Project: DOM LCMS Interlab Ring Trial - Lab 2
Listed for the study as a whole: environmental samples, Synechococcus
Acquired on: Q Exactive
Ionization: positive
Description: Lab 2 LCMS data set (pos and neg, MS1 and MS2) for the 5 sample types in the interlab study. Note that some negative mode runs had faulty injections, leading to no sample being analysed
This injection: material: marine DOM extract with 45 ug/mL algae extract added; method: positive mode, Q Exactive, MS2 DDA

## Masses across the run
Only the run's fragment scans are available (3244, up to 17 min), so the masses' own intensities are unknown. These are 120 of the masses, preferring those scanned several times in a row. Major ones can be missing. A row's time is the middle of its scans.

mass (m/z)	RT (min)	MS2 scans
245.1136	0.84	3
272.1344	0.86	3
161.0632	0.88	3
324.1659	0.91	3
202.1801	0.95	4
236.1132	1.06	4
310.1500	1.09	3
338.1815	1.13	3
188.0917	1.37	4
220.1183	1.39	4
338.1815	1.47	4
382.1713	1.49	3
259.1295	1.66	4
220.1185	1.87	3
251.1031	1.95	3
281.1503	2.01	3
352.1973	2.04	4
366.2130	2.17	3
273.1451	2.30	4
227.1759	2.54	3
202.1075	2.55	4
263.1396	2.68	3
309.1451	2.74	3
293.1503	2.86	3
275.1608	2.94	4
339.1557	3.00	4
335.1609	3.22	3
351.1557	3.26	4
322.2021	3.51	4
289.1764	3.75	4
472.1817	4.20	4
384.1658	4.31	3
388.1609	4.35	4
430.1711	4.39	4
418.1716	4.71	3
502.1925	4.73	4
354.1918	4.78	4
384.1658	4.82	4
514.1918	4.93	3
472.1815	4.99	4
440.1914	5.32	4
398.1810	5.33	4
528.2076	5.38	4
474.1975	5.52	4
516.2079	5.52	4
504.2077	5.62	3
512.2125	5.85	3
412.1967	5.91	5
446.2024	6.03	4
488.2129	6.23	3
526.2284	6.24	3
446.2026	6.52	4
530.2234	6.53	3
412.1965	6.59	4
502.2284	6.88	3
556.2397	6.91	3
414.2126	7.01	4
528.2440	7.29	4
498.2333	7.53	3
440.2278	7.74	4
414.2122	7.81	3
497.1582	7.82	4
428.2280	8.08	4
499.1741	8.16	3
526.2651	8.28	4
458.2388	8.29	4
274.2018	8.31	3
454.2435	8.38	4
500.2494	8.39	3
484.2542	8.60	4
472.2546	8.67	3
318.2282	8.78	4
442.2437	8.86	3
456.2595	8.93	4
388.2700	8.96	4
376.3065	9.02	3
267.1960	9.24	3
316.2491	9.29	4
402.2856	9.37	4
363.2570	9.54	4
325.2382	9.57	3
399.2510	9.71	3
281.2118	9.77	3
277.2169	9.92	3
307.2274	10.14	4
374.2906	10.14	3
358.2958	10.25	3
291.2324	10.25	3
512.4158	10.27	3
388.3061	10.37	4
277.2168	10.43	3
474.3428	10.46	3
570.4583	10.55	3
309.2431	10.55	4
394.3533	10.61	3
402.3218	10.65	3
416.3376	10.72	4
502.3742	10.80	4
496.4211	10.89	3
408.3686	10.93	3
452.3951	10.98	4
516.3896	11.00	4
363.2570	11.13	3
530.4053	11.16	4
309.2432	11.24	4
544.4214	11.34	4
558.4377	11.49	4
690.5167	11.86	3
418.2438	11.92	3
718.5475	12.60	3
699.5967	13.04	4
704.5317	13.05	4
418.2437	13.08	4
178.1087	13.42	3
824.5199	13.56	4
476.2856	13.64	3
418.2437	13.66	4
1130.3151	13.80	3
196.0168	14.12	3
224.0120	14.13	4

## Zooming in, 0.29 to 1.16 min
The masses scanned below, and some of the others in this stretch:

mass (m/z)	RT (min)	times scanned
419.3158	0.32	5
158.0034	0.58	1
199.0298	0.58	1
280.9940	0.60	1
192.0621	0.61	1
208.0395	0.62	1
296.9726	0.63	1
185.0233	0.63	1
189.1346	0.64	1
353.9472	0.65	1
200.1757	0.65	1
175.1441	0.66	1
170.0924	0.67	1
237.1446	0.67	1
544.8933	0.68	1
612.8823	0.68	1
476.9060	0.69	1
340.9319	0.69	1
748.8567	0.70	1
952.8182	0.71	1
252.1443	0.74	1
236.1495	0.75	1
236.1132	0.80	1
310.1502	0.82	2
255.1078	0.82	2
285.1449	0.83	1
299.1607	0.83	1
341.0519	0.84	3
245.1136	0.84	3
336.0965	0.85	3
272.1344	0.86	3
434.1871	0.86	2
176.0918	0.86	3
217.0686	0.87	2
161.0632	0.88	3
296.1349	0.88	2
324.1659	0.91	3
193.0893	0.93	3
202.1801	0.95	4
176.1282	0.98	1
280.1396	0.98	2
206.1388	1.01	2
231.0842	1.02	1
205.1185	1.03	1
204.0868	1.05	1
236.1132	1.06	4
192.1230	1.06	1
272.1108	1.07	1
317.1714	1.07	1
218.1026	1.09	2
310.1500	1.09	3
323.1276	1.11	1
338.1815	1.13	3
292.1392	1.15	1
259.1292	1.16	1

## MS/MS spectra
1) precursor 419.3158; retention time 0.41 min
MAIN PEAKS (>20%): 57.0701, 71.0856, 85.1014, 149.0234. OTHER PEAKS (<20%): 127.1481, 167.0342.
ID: Composition C26H43O4+; not identified further. Confidence 1.00. Likely class: Benzene and substituted derivatives.
Peak assignments: 167.0342: C8H7O4+; 149.0234: C8H5O3+; 127.1481: C9H19+; 85.1014: C6H13+; 71.0856: C5H11+; 57.0701: C4H9+

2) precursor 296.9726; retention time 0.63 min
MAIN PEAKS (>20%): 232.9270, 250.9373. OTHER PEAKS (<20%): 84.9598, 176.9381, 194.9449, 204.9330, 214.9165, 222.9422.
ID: Reads as inorganic or metal-containing ion. Confidence 0.80.

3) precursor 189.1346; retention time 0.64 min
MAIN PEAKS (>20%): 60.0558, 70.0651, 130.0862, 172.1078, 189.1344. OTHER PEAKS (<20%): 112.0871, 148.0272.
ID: [M+H]+, C7H16N4O2, COC(=O)C(N)CCCN=C(N)N, Arginine methyl ester [level 2].
Peak assignments: 189.1344: precursor; 172.1078: C7H14N3O2+ loss of NH3; 130.0862: C6H12NO2+ (*CCCC(N)C(=O)OC); 112.0871: C5H10N3+ loss of C2H7NO2; 70.0651: C4H8N+

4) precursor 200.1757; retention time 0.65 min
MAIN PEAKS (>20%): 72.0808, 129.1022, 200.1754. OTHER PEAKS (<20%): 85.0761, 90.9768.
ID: Composition C10H22N3O+; not identified further. Confidence 0.97.
Peak assignments: 200.1754: precursor; 129.1022: C6H13N2O+ loss of C4H9N; 85.0761: C4H9N2+; 72.0808: C4H10N+

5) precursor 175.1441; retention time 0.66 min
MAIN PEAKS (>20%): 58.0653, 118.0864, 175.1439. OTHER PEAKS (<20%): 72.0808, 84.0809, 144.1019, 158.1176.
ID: Ion C8H19N2O2+, likely [M+H]+ of C8H18N2O2; structure open. Confidence 0.93.
Peak assignments: 175.1439: precursor; 158.1176: C8H16NO2+ loss of NH3; 144.1019: C7H14NO2+ loss of CH5N; 118.0864: C5H12NO2+ loss of C3H7N; 84.0809: C5H10N+ loss of C3H9NO2; 72.0808: C4H10N+; 58.0653: C3H8N+

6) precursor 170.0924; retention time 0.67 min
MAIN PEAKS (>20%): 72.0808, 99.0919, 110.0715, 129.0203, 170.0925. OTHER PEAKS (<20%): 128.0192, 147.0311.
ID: Ion C7H12N3O2+, likely [M+H]+ of C7H11N3O2; structure open. Confidence 0.95.
Peak assignments: 170.0925: precursor; 110.0715: C5H8N3+ loss of C2H4O2; 99.0919: C5H11N2+ loss of C2HNO2; 72.0808: C4H10N+ loss of C3H2N2O2

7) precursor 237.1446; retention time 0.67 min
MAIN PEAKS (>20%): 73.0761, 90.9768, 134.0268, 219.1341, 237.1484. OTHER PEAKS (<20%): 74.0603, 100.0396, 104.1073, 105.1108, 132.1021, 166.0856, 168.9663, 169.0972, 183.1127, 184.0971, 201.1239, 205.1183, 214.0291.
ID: Precursor loses H2O to 219.1341, CH4O to 205.1183, 2 H2O to 201.1239, 3 H2O to 183.1127. Low-mass fragments fit 132.1021 C6H14NO2+, 104.1073 C5H14NO+, 74.0603 C3H8NO+, 73.0761 C3H9N2+.

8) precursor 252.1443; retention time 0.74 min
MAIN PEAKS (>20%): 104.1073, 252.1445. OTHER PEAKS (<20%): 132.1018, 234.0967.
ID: Tentative composition C10H22NO6+. Confidence 0.80.
Peak assignments: 252.1445: precursor; 132.1018: C6H14NO2+; 104.1073: C5H14NO+

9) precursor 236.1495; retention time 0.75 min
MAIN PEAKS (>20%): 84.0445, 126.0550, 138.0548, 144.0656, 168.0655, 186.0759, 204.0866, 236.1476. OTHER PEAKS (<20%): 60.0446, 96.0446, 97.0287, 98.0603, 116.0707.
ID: Low-mass fragments fit 116.0707 C5H10NO2+, 60.0446 C2H6NO+.

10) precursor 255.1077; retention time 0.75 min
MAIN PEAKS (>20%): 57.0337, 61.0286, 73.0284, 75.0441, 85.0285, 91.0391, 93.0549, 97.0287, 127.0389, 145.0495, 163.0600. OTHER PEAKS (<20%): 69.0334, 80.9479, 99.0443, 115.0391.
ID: [M+H]+ of C9H18O8; a weak lead is OCC(O)COC1OC(CO)C(O)C(O)C1O or something close to it. Confidence 0.51.
Peak assignments: 163.0600: C6H11O5+ loss of C3H8O3; 145.0495: C6H9O4+; 127.0389: C6H7O3+; 115.0391: C5H7O3+; 99.0443: C5H7O2+; 97.0287: C5H5O2+; 93.0549: C3H9O3+; 91.0391: C3H7O3+; 85.0285: C4H5O2+; 75.0441: C3H7O2+; 73.0284: C3H5O2+; 69.0334: C4H5O+; 61.0286: C2H5O2+; 57.0337: C3H5O+

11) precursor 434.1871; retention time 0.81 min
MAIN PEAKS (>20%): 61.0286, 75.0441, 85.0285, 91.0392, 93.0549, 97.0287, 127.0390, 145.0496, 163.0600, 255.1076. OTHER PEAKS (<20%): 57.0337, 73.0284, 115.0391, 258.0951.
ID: Ion C15H32NO13+, likely [M+NH4]+ of C15H28O13; structure open. Confidence 0.99. Likely class: Glycerolipids.
Chance of each structure for C15H28O13 [M+NH4]+: OCC(O)COC1OC(COC2OC(CO)C(O)C(O)C2O)C(O)C(O)C1O, p=9%; OCC1OC(OCC(O)COC2OC(CO)C(O)C(O)C2O)C(O)C(O)C1O, p=5%; 2-(D-glucopyranosyloxy)-3-hydroxypropyl D-galactopyranoside, OCC(COC1OC(CO)C(O)C(O)C1O)OC1OC(CO)C(O)C(O)C1O, p=4%; other, p=82%
Peak assignments: 255.1076: C9H19O8+; 163.0600: C6H11O5+; 145.0496: C6H9O4+; 127.0390: C6H7O3+; 115.0391: C5H7O3+; 97.0287: C5H5O2+; 93.0549: C3H9O3+; 91.0392: C3H7O3+; 85.0285: C4H5O2+; 75.0441: C3H7O2+; 73.0284: C3H5O2+; 61.0286: C2H5O2+; 57.0337: C3H5O+

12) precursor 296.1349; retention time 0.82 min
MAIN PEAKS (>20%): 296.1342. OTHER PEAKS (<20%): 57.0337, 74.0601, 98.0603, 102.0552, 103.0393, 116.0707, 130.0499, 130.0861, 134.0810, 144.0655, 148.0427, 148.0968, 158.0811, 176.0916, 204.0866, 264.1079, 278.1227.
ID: Ion C11H22NO8+, likely [M+H]+ of C11H21NO8; structure open. Confidence 0.85.
Peak assignments: 296.1342: precursor; 278.1227: C11H20NO7+ loss of H2O; 264.1079: C10H18NO7+ loss of CH4O; 204.0866: C8H14NO5+ loss of C3H8O3; 176.0916: C7H14NO4+; 158.0811: C7H12NO3+; 148.0968: C6H14NO3+; 144.0655: C6H10NO3+; 134.0810: C5H12NO3+; 130.0861: C6H12NO2+; 130.0499: C5H8NO3+; 116.0707: C5H10NO2+; 103.0393: C4H7O3+; 102.0552: C4H8NO2+; 98.0603: C5H8NO+; 74.0601: C3H8NO+; 57.0337: C3H5O+

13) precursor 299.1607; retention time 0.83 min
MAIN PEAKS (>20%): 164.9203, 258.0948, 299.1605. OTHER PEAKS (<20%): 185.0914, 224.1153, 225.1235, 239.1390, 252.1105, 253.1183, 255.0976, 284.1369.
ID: Precursor loses C2H6O to 253.1183, C2H4O2 to 239.1390.

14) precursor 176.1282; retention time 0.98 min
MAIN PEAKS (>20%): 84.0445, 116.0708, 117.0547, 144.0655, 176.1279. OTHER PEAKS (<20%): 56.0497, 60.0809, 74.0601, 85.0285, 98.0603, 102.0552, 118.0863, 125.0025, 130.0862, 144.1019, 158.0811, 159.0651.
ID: Composition C8H18NO3+; not identified further. Confidence 1.00.
Chance of each structure for C8H18NO3 [M]+: [(2R)-2-hydroxy-4-methoxy-4-oxobutyl]-trimethylazanium, COC(=O)CC(O)C[N+](C)(C)C, p=47%; other, p=53%
Peak assignments: 176.1279: precursor; 144.1019: C7H14NO2+ loss of CH4O; 130.0862: C6H12NO2+ loss of C2H6O; 118.0863: C5H12NO2+ loss of C3H6O; 117.0547: C5H9O3+ loss of C3H9N; 116.0708: C5H10NO2+ loss of C3H8O; 102.0552: C4H8NO2+ loss of C4H10O; 98.0603: C5H8NO+; 85.0285: C4H5O2+; 84.0445: C4H6NO+; 74.0601: C3H8NO+; 60.0809: C3H10N+; 56.0497: C3H6N+

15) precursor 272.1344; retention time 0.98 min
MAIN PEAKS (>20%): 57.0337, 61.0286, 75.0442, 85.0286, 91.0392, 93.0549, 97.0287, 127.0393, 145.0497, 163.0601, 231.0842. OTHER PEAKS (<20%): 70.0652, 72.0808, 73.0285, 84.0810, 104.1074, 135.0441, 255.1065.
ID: This mass peaks at the same time as that of scan 10, and together they fit one molecule, C9H18O8, as [M+H]+ there and [M+NH4]+ here. Going by this scan only: [M+NH4]+ of C9H18O8; a weak lead is 2-(alpha-galactosyl)glycerol, OCC(CO)OC1OC(CO)C(O)C(O)C1O or something close to it. Confidence 0.59. Likely class: Glycerolipids.
Peak assignments: 163.0601: C6H11O5+; 145.0497: C6H9O4+; 135.0441: C8H7O2+; 127.0393: C6H7O3+; 97.0287: C5H5O2+; 93.0549: C3H9O3+; 91.0392: C3H7O3+; 85.0286: C4H5O2+; 75.0442: C3H7O2+; 73.0285: C3H5O2+; 61.0286: C2H5O2+; 57.0337: C3H5O+

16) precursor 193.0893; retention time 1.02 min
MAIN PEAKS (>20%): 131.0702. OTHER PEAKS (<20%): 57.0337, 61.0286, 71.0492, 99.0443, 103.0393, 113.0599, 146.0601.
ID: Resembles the [M+H]+ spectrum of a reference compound (C[S+](C)CCC(O)CC(=O)[O-], m/z 179.0736); the precursor differs by +CH2. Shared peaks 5, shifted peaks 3. Likely C8H16O3S, observed as [M+H]+. Likely change: one more CH2 (methylated form or homolog). The formula is firmer than the structure.
Peak assignments: 131.0702: C6H11O3+ loss of C2H6S; 113.0599: C6H9O2+; 103.0393: C4H7O3+ loss of C4H10S; 99.0443: C5H7O2+; 71.0492: C4H7O+; 61.0286: C2H5O2+; 57.0337: C3H5O+

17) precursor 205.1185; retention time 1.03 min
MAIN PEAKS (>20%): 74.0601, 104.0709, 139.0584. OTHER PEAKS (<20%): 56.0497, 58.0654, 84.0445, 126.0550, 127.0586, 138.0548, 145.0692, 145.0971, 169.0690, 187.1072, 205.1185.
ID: Ion C8H17N2O4+, likely [M+H]+ of C8H16N2O4; structure open. Confidence 0.77. Likely class: Carboxylic acids and derivatives.
Peak assignments: 205.1185: precursor; 187.1072: C8H15N2O3+ loss of H2O; 145.0971: C6H13N2O2+ loss of C2H4O2; 138.0548: C7H8NO2+; 126.0550: C6H8NO2+; 104.0709: C4H10NO2+; 84.0445: C4H6NO+; 74.0601: C3H8NO+; 58.0654: C3H8N+; 56.0497: C3H6N+

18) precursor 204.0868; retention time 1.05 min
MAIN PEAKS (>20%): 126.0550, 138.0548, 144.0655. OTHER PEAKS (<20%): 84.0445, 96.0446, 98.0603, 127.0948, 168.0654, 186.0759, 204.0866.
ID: Composition C8H14NO5+; not identified further. Confidence 1.00. Likely class: Organooxygen compounds. May be an in-source fragment.
Peak assignments: 204.0866: precursor; 186.0759: C8H12NO4+ loss of H2O; 168.0654: C8H10NO3+ loss of 2 H2O; 144.0655: C6H10NO3+ loss of C2H4O2; 138.0548: C7H8NO2+; 126.0550: C6H8NO2+ loss of C2H6O3; 98.0603: C5H8NO+; 96.0446: C5H6NO+; 84.0445: C4H6NO+

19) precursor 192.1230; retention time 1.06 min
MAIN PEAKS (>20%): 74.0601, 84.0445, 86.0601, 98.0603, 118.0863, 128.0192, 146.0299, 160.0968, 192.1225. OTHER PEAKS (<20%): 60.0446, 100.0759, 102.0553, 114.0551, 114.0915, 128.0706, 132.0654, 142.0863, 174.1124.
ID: Ion C8H18NO4+, likely [M+H]+ of C8H17NO4; structure open. Confidence 0.87.
Peak assignments: 192.1225: precursor; 174.1124: C8H16NO3+ loss of H2O; 160.0968: C7H14NO3+ loss of CH4O; 142.0863: C7H12NO2+; 132.0654: C5H10NO3+ loss of C3H8O; 128.0706: C6H10NO2+; 118.0863: C5H12NO2+ loss of C3H6O2; 114.0915: C6H12NO+ loss of C2H6O3; 114.0551: C5H8NO2+; 102.0553: C4H8NO2+ loss of C4H10O2; 100.0759: C5H10NO+ loss of C3H8O3; 98.0603: C5H8NO+; 86.0601: C4H8NO+; 84.0445: C4H6NO+; 74.0601: C3H8NO+; 60.0446: C2H6NO+

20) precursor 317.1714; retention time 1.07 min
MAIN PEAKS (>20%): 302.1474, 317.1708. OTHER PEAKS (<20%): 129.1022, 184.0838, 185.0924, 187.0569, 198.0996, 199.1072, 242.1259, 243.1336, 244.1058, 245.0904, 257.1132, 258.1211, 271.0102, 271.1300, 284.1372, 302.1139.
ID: Ion C14H25N2O6+, likely [M+H]+ of C14H24N2O6; structure open. Confidence 0.97. Likely class: Carboxylic acids and derivatives.
Peak assignments: 317.1708: precursor; 302.1474: C13H22N2O6+•; 271.1300: C12H19N2O5+ loss of C2H6O; 258.1211: C11H18N2O5+•; 257.1132: C11H17N2O5+ loss of C3H8O; 245.0904: C10H15NO6+•; 244.1058: C10H16N2O5+•; 243.1336: C11H19N2O4+ loss of C3H6O2; 242.1259: C11H18N2O4+•; 199.1072: C9H15N2O3+; 185.0924: C8H13N2O3+; 129.1022: C6H13N2O+

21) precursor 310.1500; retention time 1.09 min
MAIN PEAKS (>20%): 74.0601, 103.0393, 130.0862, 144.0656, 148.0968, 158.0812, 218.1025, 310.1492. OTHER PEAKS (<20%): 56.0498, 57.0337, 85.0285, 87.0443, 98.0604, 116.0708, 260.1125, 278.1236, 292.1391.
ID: Composition C12H24NO8+; not identified further. Confidence 0.97.
Peak assignments: 310.1492: precursor; 292.1391: C12H22NO7+ loss of H2O; 278.1236: C11H20NO7+ loss of CH4O; 260.1125: C11H18NO6+; 218.1025: C9H16NO5+ loss of C3H8O3; 158.0812: C7H12NO3+; 148.0968: C6H14NO3+; 144.0656: C6H10NO3+; 130.0862: C6H12NO2+; 116.0708: C5H10NO2+; 103.0393: C4H7O3+; 98.0604: C5H8NO+; 87.0443: C4H7O2+; 85.0285: C4H5O2+; 74.0601: C3H8NO+; 57.0337: C3H5O+; 56.0498: C3H6N+

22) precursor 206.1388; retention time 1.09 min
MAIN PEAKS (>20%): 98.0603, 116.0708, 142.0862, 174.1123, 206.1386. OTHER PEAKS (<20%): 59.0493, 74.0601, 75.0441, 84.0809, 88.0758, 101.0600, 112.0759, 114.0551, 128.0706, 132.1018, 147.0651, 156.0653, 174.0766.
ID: Composition C9H20NO4+; not identified further. Confidence 1.00.
Peak assignments: 206.1386: precursor; 174.1123: C8H16NO3+ loss of CH4O; 147.0651: C6H11O4+ loss of C3H9N; 142.0862: C7H12NO2+; 132.1018: C6H14NO2+ loss of C3H6O2; 128.0706: C6H10NO2+; 116.0708: C5H10NO2+ loss of C4H10O2; 112.0759: C6H10NO+; 101.0600: C5H9O2+; 98.0603: C5H8NO+; 88.0758: C4H10NO+; 84.0809: C5H10N+; 75.0441: C3H7O2+; 74.0601: C3H8NO+; 59.0493: C3H7O+

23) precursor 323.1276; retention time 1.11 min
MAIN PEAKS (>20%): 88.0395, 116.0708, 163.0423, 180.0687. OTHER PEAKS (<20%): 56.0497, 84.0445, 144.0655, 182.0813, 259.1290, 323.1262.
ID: Ion C12H23N2O6S+, likely [M+H]+ of C12H22N2O6S; structure open. Confidence 0.98. Likely class: Carboxylic acids and derivatives.
Chance of each structure for C12H22N2O6S [M+H]+: COC(=O)C(N)CCC(=O)NC(CC[S+](C)[O-])C(=O)OC (in silico), p=12%; other, p=88%
Peak assignments: 323.1262: precursor; 259.1290: C11H19N2O5+ loss of CH4OS; 182.0813: C9H12NO3+; 180.0687: C6H14NO3S+; 163.0423: C6H11O3S+; 144.0655: C6H10NO3+; 116.0708: C5H10NO2+; 88.0395: C3H6NO2+; 84.0445: C4H6NO+; 56.0497: C3H6N+

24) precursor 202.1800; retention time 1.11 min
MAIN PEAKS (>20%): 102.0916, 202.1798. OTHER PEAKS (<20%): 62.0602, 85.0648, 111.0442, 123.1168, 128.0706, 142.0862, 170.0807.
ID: Level 3: C11H23NO2 | [M+H]+ | 4-Hydroxy-1-(2-hydroxyethyl)-2,2,6,6-tetramethylpiperidine or isomer | CC1(C)CC(O)CC(C)(C)N1CCO.
Peak assignments: 202.1798: precursor; 123.1168: C9H15+; 102.0916: C5H12NO+; 85.0648: C5H9O+; 62.0602: C2H8NO+

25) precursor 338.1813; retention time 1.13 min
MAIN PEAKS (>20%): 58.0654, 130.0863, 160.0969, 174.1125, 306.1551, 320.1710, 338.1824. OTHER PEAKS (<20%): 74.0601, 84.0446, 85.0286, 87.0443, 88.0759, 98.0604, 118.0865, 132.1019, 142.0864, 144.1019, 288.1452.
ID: Composition C14H28NO8+; not identified further. Confidence 0.99. Likely class: Organooxygen compounds.
Peak assignments: 338.1824: precursor; 320.1710: C14H26NO7+ loss of H2O; 306.1551: C13H24NO7+ loss of CH4O; 288.1452: C13H22NO6+; 174.1125: C8H16NO3+; 160.0969: C7H14NO3+; 144.1019: C7H14NO2+; 142.0864: C7H12NO2+; 132.1019: C6H14NO2+; 130.0863: C6H12NO2+; 118.0865: C5H12NO2+; 98.0604: C5H8NO+; 88.0759: C4H10NO+; 87.0443: C4H7O2+; 85.0286: C4H5O2+; 84.0446: C4H6NO+; 74.0601: C3H8NO+; 58.0654: C3H8N+

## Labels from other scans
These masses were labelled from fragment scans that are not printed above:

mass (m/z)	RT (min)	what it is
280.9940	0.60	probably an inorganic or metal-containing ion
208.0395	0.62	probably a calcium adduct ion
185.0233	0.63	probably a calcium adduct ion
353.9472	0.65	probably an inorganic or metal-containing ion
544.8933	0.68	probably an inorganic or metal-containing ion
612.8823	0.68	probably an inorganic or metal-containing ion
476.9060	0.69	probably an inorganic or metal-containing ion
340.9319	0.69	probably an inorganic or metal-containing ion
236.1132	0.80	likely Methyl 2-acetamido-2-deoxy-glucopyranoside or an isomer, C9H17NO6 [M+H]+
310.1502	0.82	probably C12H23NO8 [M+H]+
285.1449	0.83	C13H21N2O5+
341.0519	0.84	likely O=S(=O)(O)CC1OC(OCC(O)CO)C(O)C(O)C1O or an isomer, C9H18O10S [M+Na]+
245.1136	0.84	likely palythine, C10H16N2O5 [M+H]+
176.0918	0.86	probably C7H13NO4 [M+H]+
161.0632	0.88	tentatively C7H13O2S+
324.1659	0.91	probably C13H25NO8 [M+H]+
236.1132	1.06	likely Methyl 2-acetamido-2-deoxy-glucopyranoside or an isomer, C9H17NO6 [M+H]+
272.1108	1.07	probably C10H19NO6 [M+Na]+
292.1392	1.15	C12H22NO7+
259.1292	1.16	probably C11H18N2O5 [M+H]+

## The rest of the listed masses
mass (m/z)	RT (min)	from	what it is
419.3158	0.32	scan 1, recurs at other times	C26H43O4+ (perhaps background, or a peak's tail)
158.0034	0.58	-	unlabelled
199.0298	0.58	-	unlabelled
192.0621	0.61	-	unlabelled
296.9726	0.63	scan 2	probably an inorganic or metal-containing ion
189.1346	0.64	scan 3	putatively Arginine methyl ester, C7H16N4O2 [M+H]+
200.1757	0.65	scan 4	C10H22N3O+
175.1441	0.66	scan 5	probably C8H18N2O2 [M+H]+
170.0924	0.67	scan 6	probably C7H11N3O2 [M+H]+
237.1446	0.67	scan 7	unlabelled
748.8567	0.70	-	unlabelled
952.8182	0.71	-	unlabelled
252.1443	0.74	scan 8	tentatively C10H22NO6+
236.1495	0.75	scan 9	unlabelled
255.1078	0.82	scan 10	tentatively OCC(O)COC1OC(CO)C(O)C(O)C1O or an isomer, C9H18O8 [M+H]+
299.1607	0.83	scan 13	unlabelled
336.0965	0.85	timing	probably [M+NH4]+ of the molecule that gives 341.0519 (likely O=S(=O)(O)CC1OC(OCC(O)CO)C(O)C(O)C1O or an isomer)
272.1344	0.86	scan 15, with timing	tentatively 2-(alpha-galactosyl)glycerol or an isomer, C9H18O8 [M+NH4]+, though it may just be [M+NH4]+ of the molecule that gives 255.1078 (tentatively OCC(O)COC1OC(CO)C(O)C(O)C1O or an isomer)
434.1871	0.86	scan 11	probably C15H28O13 [M+NH4]+
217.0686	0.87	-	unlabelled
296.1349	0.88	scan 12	probably C11H21NO8 [M+H]+
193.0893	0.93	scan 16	probably C8H16O3S [M+H]+
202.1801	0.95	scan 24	tentatively 4-Hydroxy-1-(2-hydroxyethyl)-2,2,6,6-tetramethylpiperidine or an isomer, C11H23NO2 [M+H]+, usually a lab contaminant
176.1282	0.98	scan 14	C8H18NO3+
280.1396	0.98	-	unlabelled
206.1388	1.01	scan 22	C9H20NO4+
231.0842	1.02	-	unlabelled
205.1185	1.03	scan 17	probably C8H16N2O4 [M+H]+
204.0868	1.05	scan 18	C8H14NO5+
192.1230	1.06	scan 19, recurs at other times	probably C8H17NO4 [M+H]+ (perhaps background, or a peak's tail)
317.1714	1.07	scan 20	probably C14H24N2O6 [M+H]+
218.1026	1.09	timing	probably [M+H-H2O]+ of the molecule that gives 236.1132 (likely Methyl 2-acetamido-2-deoxy-glucopyranoside or an isomer)
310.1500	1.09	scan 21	C12H24NO8+
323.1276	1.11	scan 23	probably C12H22N2O6S [M+H]+
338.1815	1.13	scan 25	C14H28NO8+

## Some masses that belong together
- At 0.84 min, 2 masses probably come from one molecule, likely O=S(=O)(O)CC1OC(OCC(O)CO)C(O)C(O)C1O or an isomer (C9H18O10S): 341.0519 [M+Na]+ and 336.0965 [M+NH4]+.
- At 1.06 min, 2 masses probably come from one molecule, likely Methyl 2-acetamido-2-deoxy-glucopyranoside or an isomer (C9H17NO6): 236.1132 [M+H]+ and 218.1026 [M+H-H2O]+.